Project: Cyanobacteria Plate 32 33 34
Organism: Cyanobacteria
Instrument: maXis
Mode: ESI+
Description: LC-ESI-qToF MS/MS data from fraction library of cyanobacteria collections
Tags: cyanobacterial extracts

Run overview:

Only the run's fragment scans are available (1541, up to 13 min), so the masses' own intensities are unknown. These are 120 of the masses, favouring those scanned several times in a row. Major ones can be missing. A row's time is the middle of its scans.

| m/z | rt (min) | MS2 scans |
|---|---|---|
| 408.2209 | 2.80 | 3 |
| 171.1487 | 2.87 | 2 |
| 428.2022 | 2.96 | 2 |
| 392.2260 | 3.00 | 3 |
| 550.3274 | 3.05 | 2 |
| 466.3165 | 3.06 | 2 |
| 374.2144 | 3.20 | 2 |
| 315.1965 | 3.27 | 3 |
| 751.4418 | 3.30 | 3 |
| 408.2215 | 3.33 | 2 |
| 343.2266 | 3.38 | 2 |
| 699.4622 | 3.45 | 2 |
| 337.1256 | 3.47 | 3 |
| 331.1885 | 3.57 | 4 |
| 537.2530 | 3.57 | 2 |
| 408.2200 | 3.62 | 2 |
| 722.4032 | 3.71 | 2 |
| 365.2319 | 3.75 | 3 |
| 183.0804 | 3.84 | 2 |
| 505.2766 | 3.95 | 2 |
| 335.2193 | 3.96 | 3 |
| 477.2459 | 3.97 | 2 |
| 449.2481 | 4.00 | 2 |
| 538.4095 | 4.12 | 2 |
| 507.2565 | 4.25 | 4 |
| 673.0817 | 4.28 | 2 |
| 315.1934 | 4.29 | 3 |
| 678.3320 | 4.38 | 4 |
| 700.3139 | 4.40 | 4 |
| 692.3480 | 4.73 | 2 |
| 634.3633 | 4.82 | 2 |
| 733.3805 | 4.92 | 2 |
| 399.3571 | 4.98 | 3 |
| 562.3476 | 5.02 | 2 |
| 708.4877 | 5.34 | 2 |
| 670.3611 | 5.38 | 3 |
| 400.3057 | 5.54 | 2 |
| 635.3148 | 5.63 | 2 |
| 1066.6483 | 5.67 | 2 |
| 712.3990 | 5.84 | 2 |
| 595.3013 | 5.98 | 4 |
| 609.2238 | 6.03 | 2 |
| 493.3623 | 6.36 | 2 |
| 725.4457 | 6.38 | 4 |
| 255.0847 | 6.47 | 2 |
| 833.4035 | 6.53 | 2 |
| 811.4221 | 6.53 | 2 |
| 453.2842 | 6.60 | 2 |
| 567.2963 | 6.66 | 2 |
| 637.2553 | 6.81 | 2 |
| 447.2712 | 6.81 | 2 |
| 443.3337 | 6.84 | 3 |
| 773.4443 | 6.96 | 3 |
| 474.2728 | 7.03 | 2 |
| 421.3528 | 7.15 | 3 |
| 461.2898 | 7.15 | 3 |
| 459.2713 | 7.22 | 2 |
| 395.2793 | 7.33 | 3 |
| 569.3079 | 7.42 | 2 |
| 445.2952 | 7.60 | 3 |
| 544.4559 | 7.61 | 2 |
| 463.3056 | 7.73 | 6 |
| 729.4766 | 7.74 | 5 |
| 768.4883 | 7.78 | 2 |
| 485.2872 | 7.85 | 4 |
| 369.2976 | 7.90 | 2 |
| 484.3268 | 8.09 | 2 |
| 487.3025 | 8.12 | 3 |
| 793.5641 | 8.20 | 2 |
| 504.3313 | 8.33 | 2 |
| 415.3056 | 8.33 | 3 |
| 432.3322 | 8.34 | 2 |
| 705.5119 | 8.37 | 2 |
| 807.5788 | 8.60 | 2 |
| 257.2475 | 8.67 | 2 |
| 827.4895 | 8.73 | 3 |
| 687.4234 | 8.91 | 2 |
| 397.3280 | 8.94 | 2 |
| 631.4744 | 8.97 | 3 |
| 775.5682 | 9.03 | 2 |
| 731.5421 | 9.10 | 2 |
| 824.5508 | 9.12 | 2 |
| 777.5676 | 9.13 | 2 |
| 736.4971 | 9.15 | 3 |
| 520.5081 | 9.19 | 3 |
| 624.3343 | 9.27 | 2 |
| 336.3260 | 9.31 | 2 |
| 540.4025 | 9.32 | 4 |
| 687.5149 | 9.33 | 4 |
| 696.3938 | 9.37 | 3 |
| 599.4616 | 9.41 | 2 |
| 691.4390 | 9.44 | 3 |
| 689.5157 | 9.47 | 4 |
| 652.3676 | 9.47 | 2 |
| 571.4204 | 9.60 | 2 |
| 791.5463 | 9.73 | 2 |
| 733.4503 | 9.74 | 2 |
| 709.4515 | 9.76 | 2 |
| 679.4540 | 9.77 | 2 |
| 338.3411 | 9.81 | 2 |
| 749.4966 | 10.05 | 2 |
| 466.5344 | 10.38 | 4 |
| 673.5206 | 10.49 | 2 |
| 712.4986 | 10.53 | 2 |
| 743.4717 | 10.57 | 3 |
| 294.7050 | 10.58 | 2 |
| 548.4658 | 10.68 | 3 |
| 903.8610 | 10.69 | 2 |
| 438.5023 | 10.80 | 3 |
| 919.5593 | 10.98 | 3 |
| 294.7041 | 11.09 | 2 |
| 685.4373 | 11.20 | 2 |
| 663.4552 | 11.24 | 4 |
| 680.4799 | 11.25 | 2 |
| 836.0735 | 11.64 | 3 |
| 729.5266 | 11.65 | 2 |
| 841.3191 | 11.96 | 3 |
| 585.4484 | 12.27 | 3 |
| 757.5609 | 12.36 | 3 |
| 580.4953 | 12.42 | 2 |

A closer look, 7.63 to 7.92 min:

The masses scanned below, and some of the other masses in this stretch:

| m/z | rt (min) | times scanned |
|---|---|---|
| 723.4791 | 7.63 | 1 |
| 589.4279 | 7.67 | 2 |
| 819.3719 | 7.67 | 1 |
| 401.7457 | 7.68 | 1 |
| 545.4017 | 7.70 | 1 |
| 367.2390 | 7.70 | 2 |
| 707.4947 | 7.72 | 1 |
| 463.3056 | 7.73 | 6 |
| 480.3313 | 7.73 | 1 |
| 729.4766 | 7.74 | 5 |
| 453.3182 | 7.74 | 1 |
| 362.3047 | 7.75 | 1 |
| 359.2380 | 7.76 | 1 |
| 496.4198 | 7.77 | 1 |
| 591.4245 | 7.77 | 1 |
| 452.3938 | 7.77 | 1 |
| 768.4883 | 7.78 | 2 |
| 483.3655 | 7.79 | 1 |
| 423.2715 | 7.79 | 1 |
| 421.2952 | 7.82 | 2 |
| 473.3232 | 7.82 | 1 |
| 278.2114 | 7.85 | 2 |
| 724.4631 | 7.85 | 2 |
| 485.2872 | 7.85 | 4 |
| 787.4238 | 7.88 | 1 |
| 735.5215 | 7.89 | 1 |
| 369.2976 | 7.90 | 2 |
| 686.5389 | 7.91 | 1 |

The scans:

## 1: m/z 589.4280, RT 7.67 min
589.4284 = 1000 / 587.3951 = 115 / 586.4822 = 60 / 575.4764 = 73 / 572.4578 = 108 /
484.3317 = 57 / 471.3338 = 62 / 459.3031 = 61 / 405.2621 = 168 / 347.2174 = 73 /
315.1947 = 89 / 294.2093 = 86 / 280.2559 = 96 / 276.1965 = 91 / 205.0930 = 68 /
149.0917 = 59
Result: Best ion formula, uncertain: C30H62NaO9+. Another ion of the same compound would help confirm this.

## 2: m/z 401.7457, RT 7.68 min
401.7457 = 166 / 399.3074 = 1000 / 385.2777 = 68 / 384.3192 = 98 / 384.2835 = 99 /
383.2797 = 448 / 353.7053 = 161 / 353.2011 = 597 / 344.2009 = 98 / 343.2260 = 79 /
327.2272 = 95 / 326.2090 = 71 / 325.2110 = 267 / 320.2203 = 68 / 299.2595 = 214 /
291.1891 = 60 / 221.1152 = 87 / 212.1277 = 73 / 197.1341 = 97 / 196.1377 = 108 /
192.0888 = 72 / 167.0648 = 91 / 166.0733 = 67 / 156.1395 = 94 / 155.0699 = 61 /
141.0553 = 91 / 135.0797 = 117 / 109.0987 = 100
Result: Low-mass fragments fit 141.0553 C7H9O3+.

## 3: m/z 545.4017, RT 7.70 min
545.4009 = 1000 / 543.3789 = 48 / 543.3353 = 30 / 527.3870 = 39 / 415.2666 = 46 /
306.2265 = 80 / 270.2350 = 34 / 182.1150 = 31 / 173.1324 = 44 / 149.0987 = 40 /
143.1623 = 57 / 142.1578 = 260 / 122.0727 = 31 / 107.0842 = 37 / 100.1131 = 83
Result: Best ion formula, uncertain: C28H58NaO8+. Another ion of the same compound would help confirm this.

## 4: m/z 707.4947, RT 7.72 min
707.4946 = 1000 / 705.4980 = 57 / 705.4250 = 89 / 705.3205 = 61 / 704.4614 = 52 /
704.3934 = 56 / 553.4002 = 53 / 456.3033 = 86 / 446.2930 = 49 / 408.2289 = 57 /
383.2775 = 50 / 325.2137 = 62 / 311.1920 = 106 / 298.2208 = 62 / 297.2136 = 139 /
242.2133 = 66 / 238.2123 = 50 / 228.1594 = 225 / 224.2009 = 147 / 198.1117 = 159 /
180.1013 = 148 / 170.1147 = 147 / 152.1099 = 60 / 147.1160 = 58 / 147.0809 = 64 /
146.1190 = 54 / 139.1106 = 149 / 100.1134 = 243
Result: Likely formula C38H66N4O8 ([M+H]+, ion C38H67N4O8+). Likely class: Peptidomimetics. This scan alone may not settle the call.
Peaks:
  m/z 147.0809 C10H11O+
  m/z 147.1160 C11H15+
  m/z 180.1013 C10H14NO2+
  m/z 198.1117 C10H16NO3+
  m/z 224.2009 C14H26NO+
  m/z 228.1594 C12H22NO3+
  m/z 297.2136 C11H29N4O5+
  m/z 311.1920 C11H27N4O6+
  m/z 325.2137 C17H29N2O4+
  m/z 553.4002 C31H55NO7+•
  m/z 707.4946 C38H67N4O8+ precursor

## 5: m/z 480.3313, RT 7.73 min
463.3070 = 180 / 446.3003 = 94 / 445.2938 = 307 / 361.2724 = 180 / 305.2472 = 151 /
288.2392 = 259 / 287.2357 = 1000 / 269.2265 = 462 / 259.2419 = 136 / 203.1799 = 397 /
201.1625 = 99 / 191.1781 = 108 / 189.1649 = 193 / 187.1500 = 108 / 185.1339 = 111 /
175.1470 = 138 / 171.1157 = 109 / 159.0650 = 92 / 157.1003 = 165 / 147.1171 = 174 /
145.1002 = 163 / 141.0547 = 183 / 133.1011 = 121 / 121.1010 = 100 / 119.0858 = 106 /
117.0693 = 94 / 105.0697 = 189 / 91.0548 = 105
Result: Best ion formula, uncertain: C27H46NO6+.
Peaks:
  m/z 91.0548 C7H7+
  m/z 105.0697 C8H9+
  m/z 117.0693 C9H9+
  m/z 119.0858 C9H11+
  m/z 121.1010 C9H13+
  m/z 133.1011 C10H13+
  m/z 141.0547 C7H9O3+
  m/z 145.1002 C11H13+
  m/z 147.1171 C11H15+
  m/z 157.1003 C12H13+
  m/z 159.0650 C7H11O4+
  m/z 171.1157 C13H15+
  m/z 175.1470 C13H19+
  m/z 189.1649 C14H21+
  m/z 191.1781 C14H23+
  m/z 201.1625 C15H21+
  m/z 203.1799 C15H23+
  m/z 259.2419 C19H31+
  m/z 269.2265 C20H29+
  m/z 287.2357 C20H31O+
  m/z 305.2472 C20H33O2+
  m/z 361.2724 C23H37O3+
  m/z 445.2938 C27H41O5+ (H2O + NH3 lost)
  m/z 463.3070 C27H43O6+ (NH3 lost)

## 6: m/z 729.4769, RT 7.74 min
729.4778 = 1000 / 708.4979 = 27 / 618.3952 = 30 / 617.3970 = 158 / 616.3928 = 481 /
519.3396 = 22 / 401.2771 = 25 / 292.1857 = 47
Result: Appears at about the same time as scan 4, and the two masses fit one molecule, C38H66N4O8, as [M+H]+ there and [M+Na]+ here. So this ion is probably C38H66N4NaO8+.
Peaks:
  m/z 292.1857 C12H26N3O5+
  m/z 729.4778 C38H66N4NaO8+ precursor

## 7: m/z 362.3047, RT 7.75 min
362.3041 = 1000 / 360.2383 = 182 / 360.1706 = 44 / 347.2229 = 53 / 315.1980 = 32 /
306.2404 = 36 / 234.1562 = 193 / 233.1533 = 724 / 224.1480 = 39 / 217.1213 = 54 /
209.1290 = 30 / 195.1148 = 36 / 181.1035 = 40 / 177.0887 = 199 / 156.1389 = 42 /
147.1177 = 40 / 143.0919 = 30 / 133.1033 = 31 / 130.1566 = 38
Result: Low-mass fragments fit 156.1389 C9H18NO+, 147.1177 C11H15+. Formula candidates: C23H40NO2+ 0.10.

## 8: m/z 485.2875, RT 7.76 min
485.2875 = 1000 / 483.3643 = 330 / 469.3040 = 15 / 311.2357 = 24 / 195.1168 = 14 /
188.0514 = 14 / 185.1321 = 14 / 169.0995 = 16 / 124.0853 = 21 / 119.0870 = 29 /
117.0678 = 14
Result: The ion is C27H42NaO6+. Another ion of the same compound would help confirm this.

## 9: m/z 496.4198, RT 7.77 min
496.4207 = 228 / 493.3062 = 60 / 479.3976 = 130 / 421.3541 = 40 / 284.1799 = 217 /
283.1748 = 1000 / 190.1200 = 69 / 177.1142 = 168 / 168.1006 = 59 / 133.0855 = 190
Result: Likely formula C26H54O7 ([M+NH4]+, ion C26H58NO7+).
Peaks:
  m/z 168.1006 C9H14NO2+
  m/z 283.1748 C12H27O7+
  m/z 421.3541 C23H49O6+ (C3H9NO lost)
  m/z 496.4207 C26H58NO7+ precursor
Candidates for C26H54O7 [M+NH4]+, with the chance of each:
  28% 3,6,9,12,15,18-Hexaoxadotriacontan-1-ol, CCCCCCCCCCCCCCOCCOCCOCCOCCOCCOCCO
  5% CCCCCCCCCCCCC(C)OCCOCCOCCOCCOCCOCCO (in silico)
  67% other

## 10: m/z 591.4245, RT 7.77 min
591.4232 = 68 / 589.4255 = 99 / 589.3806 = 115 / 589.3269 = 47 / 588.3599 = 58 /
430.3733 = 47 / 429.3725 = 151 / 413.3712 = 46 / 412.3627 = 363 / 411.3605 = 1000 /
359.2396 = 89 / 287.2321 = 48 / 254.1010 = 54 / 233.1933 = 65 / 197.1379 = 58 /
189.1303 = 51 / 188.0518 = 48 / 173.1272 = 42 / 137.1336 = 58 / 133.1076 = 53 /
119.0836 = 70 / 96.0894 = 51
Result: [M+H]+ of C35H58O7; a weak lead is CCC(CCC(C)C1CCC2C3C(=O)C=C4CC(OC5OC(CO)C(O)C(O)C5O)CCC4(C)C3CCC12C)C(C)C or something close to it. This scan alone may not settle the call.
Peaks:
  m/z 411.3605 C29H47O+
  m/z 429.3725 C29H49O2+
  m/z 591.4232 C35H59O7+ precursor

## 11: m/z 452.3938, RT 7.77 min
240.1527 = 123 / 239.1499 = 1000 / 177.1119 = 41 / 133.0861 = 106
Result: [M+NH4]+ of C24H50O6; a weak lead is CCCCCCCCCCCCCCOCCOCCOCCOCCOCCO or something close to it.
Peaks:
  m/z 239.1499 C10H23O6+
Candidates for C24H50O6 [M+NH4]+, with the chance of each:
  43% CCCCCCCCCCCCCCOCCOCCOCCOCCOCCO
  5% CCCCCCCCCCCCC(C)OCCOCCOCCOCCOCCO (in silico)
  52% other

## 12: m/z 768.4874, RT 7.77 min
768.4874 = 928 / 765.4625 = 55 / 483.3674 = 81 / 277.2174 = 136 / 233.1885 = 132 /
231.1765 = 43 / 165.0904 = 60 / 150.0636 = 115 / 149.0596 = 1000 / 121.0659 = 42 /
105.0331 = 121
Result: Likely formula C41H66O12 ([M+NH4]+, ion C41H70NO12+). Likely class: Benzene and substituted derivatives.
Peaks:
  m/z 105.0331 C7H5O+
  m/z 149.0596 C9H9O2+
  m/z 165.0904 C10H13O2+
  m/z 233.1885 C16H25O+
  m/z 277.2174 C18H29O2+
  m/z 483.3674 C28H51O6+
  m/z 768.4874 C41H70NO12+ precursor
Candidates for C41H66O12 [M+NH4]+, with the chance of each:
  46% CCCCCCCCc1ccc(OCCOCCOCCOCCOCCOCCOCCOCCOCCOCCOC(=O)c2ccccc2)cc1
  7% CC(C)(C)CC(C)(C)c1ccc(OCCOCCOCCOCCOCCOCCOCCOCCOCCOCCOC(=O)c2ccccc2)cc1 (in silico)
  47% other

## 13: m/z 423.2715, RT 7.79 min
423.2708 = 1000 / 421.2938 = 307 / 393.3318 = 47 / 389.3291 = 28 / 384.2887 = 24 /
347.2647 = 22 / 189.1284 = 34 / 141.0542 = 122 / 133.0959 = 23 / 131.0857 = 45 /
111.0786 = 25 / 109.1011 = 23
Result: Low-mass fragments fit 131.0857 C10H11+, 109.1011 C8H13+.

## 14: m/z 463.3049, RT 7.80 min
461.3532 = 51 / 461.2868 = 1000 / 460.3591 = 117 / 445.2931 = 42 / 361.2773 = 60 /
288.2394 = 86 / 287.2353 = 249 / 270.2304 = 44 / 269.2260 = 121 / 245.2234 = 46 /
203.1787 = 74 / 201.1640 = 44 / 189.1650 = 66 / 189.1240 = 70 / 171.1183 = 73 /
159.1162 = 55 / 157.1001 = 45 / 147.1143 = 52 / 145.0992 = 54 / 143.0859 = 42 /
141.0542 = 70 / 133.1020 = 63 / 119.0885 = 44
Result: The ion is C27H43O6+. This scan alone may not settle the call.

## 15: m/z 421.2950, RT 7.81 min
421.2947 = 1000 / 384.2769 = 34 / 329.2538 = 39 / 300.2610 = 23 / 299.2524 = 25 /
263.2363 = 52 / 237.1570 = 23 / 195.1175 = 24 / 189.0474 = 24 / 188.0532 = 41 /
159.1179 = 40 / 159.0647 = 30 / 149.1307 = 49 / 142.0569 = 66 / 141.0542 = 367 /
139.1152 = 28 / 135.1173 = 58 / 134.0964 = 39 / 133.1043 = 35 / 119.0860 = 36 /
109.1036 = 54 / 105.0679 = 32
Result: Low-mass fragments fit 135.1173 C10H15+, 134.0964 C9H12N+, 119.0860 C9H11+.

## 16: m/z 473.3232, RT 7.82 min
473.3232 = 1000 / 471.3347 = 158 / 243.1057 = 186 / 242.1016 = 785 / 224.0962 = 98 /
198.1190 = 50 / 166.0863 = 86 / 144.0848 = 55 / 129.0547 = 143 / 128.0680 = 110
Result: Comes out with scan 11, and the two masses fit one molecule, C24H50O6, as [M+NH4]+ there and [M+K]+ here. So this ion is probably C24H50KO6+.

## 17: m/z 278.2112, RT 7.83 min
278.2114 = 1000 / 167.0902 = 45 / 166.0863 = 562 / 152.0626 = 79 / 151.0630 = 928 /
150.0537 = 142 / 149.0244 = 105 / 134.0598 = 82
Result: Putatively 2-Ethylhexyl 4-(dimethylamino)benzoate (C17H27NO2, [M+H]+): CCCCC(CC)COC(=O)c1ccc(N(C)C)cc1 A positional isomer or stereoisomer could give the same spectrum.
Peaks:
  m/z 134.0598 C8H8NO+
  m/z 151.0630 C8H9NO2+•
  m/z 166.0863 C9H12NO2+ (piece *OC(=O)c1ccc(N(C)C)cc1)
  m/z 278.2114 C17H28NO2+ precursor

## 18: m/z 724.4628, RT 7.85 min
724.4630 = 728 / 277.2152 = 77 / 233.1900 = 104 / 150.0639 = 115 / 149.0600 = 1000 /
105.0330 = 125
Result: Likely formula C39H62O11 ([M+NH4]+, ion C39H66NO11+). Likely class: Benzene and substituted derivatives.
Peaks:
  m/z 105.0330 C7H5O+
  m/z 149.0600 C9H9O2+
  m/z 233.1900 C16H25O+
  m/z 277.2152 C18H29O2+
  m/z 724.4630 C39H66NO11+ precursor
Candidates for C39H62O11 [M+NH4]+, with the chance of each:
  43% CCCCCCCCc1ccc(OCCOCCOCCOCCOCCOCCOCCOCCOCCOC(=O)c2ccccc2)cc1
  8% CC(C)(C)CC(C)(C)c1ccc(OCCOCCOCCOCCOCCOCCOCCOCCOCCOC(=O)c2ccccc2)cc1 (in silico)
  49% other

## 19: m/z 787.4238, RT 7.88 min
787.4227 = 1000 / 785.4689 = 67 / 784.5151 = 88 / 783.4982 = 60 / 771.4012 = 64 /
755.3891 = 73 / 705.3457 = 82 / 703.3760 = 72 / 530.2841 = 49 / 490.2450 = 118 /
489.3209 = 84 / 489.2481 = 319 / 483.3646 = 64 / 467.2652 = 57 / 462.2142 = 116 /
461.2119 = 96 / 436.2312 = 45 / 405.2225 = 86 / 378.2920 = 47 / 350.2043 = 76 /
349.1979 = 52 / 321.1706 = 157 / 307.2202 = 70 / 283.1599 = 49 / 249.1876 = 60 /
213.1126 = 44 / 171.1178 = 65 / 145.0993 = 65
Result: Best ion formula, uncertain: C41H64NaO13+.
Peaks:
  m/z 171.1178 C13H15+
  m/z 213.1126 C11H17O4+
  m/z 321.1706 C18H25O5+
  m/z 349.1979 C18H30NaO5+
  m/z 378.2920 C27H38O+•
  m/z 461.2119 C23H34NaO8+
  m/z 467.2652 C25H39O8+
  m/z 787.4227 C41H64NaO13+ precursor

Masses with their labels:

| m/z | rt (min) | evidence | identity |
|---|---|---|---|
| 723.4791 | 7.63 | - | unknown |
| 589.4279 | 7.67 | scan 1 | tentatively C30H62NaO9+ |
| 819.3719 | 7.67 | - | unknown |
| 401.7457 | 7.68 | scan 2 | unknown |
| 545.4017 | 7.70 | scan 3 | tentatively C28H58NaO8+ |
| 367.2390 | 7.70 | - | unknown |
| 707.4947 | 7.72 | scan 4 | probably C38H66N4O8 [M+H]+ |
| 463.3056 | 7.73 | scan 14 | probably C27H43O6+ |
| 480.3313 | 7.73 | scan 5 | tentatively C27H46NO6+ |
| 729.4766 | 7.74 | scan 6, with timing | probably [M+Na]+ of the molecule that gives 707.4947 (C38H66N4O8) |
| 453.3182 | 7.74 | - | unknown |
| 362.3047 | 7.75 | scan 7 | unknown |
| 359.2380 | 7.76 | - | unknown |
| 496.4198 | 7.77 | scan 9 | probably C26H54O7 [M+NH4]+ |
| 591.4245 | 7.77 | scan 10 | tentatively CCC(CCC(C)C1CCC2C3C(=O)C=C4CC(OC5OC(CO)C(O)C(O)C5O)CCC4(C)C3CCC12C)C(C)C or an isomer, C35H58O7 [M+H]+ |
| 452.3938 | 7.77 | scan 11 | tentatively CCCCCCCCCCCCCCOCCOCCOCCOCCOCCO or an isomer, C24H50O6 [M+NH4]+, usually a lab contaminant |
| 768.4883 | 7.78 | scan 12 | probably C41H66O12 [M+NH4]+, in a PEG-type series, so probably a contaminant |
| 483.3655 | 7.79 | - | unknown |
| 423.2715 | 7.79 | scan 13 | unknown |
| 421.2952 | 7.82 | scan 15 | unknown |
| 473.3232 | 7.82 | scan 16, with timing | probably [M+K]+ of the molecule that gives 452.3938 (tentatively CCCCCCCCCCCCCCOCCOCCOCCOCCOCCO or an isomer), usually a lab contaminant |
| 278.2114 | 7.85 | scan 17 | putatively 2-Ethylhexyl 4-(dimethylamino)benzoate, C17H27NO2 [M+H]+ |
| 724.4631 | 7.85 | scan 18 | probably C39H62O11 [M+NH4]+, in a PEG-type series, so probably a contaminant |
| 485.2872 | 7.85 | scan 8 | probably C27H42NaO6+ |
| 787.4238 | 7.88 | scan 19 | tentatively C41H64NaO13+ |
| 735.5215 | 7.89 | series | likely an ethoxylated polymer, in a series with steps of C2H4O |
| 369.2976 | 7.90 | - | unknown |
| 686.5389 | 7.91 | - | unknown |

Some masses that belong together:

- At 7.72 min, 2 masses probably come from one molecule, C38H66N4O8: 707.4947 [M+H]+ and 729.4766 [M+Na]+.
- At 7.77 min, 2 masses probably come from one molecule, tentatively CCCCCCCCCCCCCCOCCOCCOCCOCCOCCO or an isomer (C24H50O6), usually a lab contaminant: 452.3938 [M+NH4]+ and 473.3232 [M+K]+.